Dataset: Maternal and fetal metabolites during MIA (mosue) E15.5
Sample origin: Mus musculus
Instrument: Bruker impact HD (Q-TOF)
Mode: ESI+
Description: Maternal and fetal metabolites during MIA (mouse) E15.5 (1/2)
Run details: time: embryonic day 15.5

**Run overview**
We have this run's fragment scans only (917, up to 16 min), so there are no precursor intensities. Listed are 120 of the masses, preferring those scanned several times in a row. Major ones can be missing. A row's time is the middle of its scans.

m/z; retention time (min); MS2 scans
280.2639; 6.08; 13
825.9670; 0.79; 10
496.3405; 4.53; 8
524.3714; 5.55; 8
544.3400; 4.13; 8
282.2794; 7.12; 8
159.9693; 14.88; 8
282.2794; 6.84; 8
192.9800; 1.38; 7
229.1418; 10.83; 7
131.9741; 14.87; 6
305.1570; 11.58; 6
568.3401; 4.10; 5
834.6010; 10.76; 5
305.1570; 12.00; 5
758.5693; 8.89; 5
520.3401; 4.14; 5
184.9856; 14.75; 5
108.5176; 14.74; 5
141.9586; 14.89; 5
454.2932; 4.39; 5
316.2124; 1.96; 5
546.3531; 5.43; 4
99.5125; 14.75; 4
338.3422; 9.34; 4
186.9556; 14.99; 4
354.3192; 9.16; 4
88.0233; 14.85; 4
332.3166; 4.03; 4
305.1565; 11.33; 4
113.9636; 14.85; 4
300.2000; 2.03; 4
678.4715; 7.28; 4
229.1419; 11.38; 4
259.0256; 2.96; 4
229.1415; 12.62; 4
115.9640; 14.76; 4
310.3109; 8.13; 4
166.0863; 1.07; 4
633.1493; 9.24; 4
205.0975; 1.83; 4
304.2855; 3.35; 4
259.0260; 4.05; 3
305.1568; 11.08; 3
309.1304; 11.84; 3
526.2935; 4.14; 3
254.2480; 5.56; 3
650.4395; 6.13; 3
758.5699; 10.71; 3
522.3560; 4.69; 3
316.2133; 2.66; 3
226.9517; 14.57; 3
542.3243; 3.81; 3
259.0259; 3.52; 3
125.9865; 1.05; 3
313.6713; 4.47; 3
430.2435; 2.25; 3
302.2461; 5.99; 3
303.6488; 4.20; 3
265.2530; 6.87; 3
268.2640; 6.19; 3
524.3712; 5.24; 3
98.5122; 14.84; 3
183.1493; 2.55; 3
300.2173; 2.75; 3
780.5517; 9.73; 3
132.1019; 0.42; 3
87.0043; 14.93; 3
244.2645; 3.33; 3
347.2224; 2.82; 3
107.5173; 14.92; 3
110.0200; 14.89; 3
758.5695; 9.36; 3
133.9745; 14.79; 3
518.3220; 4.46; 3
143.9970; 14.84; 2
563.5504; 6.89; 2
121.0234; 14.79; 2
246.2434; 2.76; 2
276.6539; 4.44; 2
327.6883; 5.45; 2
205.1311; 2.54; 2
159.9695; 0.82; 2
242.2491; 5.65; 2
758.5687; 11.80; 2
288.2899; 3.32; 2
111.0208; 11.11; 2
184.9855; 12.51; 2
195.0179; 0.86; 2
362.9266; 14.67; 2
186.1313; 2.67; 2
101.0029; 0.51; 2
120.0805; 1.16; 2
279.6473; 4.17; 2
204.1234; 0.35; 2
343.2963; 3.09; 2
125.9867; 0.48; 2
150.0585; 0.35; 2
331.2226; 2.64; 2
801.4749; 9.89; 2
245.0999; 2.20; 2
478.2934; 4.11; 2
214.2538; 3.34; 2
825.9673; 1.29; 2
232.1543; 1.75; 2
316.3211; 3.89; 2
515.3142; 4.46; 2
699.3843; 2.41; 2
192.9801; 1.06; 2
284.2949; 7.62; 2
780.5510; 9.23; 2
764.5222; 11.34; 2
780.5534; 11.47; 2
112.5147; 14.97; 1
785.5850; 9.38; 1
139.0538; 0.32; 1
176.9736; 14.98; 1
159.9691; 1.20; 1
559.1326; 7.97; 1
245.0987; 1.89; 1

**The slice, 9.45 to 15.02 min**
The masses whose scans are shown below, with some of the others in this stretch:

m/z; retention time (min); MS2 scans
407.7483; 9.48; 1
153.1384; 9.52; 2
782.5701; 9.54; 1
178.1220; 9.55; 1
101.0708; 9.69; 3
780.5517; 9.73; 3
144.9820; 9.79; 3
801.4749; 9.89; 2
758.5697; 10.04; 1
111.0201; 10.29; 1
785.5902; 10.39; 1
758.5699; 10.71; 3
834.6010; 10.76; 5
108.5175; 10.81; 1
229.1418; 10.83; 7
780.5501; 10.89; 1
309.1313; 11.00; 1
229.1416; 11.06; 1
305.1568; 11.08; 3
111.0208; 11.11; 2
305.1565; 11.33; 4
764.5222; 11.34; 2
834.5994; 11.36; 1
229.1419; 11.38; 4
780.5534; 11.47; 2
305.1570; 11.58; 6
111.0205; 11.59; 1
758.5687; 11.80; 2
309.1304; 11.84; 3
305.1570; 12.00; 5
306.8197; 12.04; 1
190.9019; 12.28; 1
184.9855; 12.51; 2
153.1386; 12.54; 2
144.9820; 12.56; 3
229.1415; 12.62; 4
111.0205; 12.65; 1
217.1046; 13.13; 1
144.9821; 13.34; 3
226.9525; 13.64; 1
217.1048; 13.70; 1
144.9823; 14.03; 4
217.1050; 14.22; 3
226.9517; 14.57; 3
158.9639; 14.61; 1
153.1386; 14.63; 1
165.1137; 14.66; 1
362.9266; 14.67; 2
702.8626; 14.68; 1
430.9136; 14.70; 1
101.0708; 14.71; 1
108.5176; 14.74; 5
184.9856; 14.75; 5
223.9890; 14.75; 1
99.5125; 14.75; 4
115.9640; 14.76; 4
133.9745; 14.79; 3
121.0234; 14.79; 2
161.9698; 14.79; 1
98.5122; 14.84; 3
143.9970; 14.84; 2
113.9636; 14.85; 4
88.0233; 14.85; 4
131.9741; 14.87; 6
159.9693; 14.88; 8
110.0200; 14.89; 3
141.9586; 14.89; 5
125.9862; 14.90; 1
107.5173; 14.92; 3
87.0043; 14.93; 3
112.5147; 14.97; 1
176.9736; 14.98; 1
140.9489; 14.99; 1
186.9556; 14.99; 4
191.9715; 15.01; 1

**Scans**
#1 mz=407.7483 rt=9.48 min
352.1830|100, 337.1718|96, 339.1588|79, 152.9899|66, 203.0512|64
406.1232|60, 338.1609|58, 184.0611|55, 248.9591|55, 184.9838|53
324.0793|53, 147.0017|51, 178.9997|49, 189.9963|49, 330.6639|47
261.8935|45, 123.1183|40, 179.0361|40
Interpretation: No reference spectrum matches. Formula: undetermined.

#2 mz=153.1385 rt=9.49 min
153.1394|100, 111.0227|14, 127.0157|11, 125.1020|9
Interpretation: The ion is C9H17N2+.

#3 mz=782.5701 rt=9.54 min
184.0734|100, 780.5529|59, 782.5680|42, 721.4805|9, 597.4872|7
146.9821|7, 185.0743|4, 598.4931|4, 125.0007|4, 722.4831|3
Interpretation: Ion formula probably C44H81NO8P+. Likely class: Glycerophospholipids.
Fragment ions: m/z 184.0734 C5H15NO4P+; m/z 597.4872 C39H65O4+; m/z 782.5680 C44H81NO8P+ precursor

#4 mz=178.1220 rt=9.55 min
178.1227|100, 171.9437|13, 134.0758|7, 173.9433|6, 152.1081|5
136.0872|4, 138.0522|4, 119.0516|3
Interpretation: Ion formula probably C11H16NO+.

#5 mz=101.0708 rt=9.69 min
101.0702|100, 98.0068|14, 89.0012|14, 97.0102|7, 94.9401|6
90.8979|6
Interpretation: C4H9N2O+; most likely C4H8N2O as [M+H]+. No structure assigned.

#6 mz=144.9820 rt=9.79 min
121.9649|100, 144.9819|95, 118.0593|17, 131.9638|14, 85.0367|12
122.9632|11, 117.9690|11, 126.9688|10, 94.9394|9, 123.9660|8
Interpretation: Reads as inorganic or metal-containing ion. This scan alone may not settle the call.

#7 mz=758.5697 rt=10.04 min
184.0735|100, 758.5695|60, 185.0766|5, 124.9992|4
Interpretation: Tentatively the lipid PC 34:2 (C42H80NO8P, [M+H]+).
Fragment ions: m/z 184.0735 C5H15NO4P+; m/z 758.5695 C42H81NO8P+ precursor

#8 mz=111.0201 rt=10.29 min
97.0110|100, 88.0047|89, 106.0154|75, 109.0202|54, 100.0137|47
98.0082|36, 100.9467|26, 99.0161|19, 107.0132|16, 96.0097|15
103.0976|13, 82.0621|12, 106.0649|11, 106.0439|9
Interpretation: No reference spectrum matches. Formula: undetermined.

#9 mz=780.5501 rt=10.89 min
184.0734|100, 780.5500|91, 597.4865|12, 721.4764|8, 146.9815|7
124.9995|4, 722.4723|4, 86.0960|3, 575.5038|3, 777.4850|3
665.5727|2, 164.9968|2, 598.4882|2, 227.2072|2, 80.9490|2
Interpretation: Ion formula probably C42H80NNaO8P+. Likely class: Glycerophospholipids.
Fragment ions: m/z 146.9815 C2H5NaO4P+; m/z 721.4764 C39H71NaO8P+; m/z 722.4723 C38H70NNaO8P+; m/z 780.5500 C42H80NNaO8P+ precursor

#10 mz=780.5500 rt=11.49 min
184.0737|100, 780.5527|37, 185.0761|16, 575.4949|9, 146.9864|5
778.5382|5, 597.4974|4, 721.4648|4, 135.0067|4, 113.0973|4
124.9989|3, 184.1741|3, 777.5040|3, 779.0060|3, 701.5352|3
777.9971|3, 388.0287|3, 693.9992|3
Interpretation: Probably PC 36:5, C44H78NO8P, as [M+H]+.

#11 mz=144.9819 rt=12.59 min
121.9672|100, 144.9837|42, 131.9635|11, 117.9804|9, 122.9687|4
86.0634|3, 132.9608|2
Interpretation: Reads as inorganic or metal-containing ion.

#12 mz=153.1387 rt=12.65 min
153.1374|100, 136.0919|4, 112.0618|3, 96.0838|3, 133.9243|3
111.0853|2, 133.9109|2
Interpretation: Ion formula probably C9H17N2+.

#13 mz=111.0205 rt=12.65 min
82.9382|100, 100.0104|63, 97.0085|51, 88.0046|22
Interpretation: C2H8O3P+; most likely C2H7O3P as [M+H]+. No structure assigned.

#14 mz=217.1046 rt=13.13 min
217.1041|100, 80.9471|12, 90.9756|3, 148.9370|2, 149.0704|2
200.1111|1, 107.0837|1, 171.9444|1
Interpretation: Reads as inorganic or metal-containing ion.

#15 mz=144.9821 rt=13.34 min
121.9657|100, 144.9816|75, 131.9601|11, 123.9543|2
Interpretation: Reads as inorganic or metal-containing ion.

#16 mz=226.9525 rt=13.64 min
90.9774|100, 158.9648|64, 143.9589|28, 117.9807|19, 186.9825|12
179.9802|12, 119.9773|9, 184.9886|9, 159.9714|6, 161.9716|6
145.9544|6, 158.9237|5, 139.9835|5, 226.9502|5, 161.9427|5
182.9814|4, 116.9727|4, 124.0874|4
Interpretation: Reads as salt cluster ion.

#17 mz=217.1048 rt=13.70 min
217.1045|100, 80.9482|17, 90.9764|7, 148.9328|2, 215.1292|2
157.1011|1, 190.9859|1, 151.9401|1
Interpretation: Reads as inorganic or metal-containing ion.

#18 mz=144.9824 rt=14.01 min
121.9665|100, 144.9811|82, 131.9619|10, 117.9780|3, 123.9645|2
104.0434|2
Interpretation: Reads as inorganic or metal-containing ion.

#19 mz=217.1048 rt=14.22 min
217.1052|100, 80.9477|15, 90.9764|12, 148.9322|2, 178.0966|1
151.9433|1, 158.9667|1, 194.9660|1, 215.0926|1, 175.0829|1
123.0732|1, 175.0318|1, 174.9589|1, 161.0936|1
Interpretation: Reads as inorganic or metal-containing ion.

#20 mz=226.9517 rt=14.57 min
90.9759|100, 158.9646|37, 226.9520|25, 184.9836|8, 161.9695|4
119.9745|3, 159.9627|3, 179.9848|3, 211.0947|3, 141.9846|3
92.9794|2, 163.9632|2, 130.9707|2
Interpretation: Reads as salt cluster ion.

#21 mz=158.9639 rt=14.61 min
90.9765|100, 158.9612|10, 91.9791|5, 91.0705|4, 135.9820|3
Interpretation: Reads as salt cluster ion. This scan alone may not settle the call.

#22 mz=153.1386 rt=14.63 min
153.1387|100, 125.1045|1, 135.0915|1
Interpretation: Ion formula probably C9H17N2+. This scan alone may not settle the call.

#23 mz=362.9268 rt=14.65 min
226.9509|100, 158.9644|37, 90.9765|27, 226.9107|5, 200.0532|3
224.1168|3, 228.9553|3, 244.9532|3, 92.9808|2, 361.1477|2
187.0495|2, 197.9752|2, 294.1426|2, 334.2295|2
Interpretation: Reads as salt cluster ion.

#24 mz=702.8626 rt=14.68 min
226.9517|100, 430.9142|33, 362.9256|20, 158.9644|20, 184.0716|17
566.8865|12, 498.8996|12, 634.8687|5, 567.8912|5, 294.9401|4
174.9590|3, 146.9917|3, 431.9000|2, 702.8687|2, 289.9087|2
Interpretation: Reads as salt cluster ion.

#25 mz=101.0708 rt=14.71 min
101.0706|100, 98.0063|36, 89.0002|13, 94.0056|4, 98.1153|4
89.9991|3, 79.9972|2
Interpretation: Ion formula probably C4H9N2O+. This scan alone may not settle the call.

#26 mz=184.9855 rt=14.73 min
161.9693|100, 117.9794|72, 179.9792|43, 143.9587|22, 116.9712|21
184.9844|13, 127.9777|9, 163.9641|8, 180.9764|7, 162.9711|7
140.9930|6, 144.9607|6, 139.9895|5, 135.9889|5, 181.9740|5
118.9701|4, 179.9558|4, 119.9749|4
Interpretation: Reads as inorganic or metal-containing ion.

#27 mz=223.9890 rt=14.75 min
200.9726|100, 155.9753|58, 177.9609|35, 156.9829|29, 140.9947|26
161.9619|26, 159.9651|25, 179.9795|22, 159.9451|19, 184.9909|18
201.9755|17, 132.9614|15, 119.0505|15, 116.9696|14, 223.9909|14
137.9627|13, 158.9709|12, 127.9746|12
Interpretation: Reads as inorganic or metal-containing ion. This scan alone may not settle the call.

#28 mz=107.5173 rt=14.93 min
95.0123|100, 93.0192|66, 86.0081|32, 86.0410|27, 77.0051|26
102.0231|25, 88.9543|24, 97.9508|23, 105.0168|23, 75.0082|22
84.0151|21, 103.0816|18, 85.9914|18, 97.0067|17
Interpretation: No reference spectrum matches. Formula: undetermined.

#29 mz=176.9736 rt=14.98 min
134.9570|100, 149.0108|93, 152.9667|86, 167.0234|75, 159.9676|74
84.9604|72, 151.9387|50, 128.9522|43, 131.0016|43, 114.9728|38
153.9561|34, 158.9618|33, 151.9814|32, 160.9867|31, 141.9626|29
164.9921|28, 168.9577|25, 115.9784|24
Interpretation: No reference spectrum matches. Formula: undetermined. Precursor loses H2O to 158.9618.

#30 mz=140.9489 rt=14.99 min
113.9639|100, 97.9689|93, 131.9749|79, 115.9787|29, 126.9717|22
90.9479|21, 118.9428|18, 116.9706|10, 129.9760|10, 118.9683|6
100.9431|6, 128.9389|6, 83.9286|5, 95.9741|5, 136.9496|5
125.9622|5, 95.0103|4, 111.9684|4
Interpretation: Reads as inorganic or metal-containing ion.

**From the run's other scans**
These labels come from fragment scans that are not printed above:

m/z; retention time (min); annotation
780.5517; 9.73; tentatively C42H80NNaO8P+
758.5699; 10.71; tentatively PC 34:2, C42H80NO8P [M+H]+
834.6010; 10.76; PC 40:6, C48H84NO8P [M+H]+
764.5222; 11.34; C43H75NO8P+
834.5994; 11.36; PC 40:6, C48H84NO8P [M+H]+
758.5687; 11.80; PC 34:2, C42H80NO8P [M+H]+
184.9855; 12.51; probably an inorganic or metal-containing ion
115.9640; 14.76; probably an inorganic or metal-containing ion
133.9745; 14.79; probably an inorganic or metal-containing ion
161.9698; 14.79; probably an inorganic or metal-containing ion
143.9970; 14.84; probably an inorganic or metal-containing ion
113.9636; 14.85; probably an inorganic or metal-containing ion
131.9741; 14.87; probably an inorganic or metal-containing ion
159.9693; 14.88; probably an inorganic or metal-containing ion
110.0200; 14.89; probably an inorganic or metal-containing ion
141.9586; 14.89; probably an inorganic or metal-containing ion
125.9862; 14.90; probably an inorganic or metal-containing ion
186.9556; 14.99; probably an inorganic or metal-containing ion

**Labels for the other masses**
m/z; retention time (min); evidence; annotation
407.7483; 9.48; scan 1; unlabelled
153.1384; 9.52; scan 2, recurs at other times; probably C9H17N2+ (perhaps background, or a peak's tail)
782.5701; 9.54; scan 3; tentatively C44H81NO8P+
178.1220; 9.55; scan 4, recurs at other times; tentatively C11H16NO+ (perhaps background, or a peak's tail)
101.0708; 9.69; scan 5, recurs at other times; probably C4H8N2O [M+H]+ (perhaps background, or a peak's tail)
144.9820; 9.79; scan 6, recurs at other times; probably an inorganic or metal-containing ion (perhaps background, or a peak's tail)
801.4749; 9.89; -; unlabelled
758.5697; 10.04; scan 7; tentatively PC 34:2, C42H80NO8P [M+H]+
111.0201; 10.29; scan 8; unlabelled
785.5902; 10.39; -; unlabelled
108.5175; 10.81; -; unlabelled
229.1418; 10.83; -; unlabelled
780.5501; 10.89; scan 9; tentatively C42H80NNaO8P+
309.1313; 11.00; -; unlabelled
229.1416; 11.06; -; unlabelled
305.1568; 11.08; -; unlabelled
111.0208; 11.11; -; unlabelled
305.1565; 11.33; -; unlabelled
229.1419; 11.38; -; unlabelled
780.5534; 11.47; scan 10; likely PC 36:5, C44H78NO8P [M+H]+
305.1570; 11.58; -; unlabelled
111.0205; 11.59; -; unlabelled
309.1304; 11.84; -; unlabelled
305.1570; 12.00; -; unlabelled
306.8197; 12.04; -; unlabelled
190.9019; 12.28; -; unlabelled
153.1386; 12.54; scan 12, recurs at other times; tentatively C9H17N2+ (perhaps background, or a peak's tail)
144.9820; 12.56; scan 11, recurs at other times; probably an inorganic or metal-containing ion (perhaps background, or a peak's tail)
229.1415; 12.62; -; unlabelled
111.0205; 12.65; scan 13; probably C2H7O3P [M+H]+
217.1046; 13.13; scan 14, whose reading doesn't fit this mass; unlabelled
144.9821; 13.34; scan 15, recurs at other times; probably an inorganic or metal-containing ion (perhaps background, or a peak's tail)
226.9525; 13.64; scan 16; probably a salt cluster ion
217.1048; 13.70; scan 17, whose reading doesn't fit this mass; unlabelled
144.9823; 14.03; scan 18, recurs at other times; probably an inorganic or metal-containing ion (perhaps background, or a peak's tail)
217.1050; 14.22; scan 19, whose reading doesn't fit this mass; unlabelled
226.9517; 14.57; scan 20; probably a salt cluster ion
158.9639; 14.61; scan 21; probably a salt cluster ion
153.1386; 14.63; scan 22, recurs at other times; tentatively C9H17N2+ (perhaps background, or a peak's tail)
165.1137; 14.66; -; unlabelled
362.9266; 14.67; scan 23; probably a salt cluster ion
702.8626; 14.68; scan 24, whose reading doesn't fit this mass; unlabelled
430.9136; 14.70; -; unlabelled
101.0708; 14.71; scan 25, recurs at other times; tentatively C4H9N2O+ (perhaps background, or a peak's tail)
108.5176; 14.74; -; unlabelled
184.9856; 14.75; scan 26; probably an inorganic or metal-containing ion
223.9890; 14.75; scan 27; probably an inorganic or metal-containing ion
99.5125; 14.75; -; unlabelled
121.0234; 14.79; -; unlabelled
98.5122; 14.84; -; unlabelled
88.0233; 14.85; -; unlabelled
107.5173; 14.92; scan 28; unlabelled
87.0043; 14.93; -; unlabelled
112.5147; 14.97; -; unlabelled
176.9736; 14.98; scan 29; unlabelled
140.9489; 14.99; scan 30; probably an inorganic or metal-containing ion
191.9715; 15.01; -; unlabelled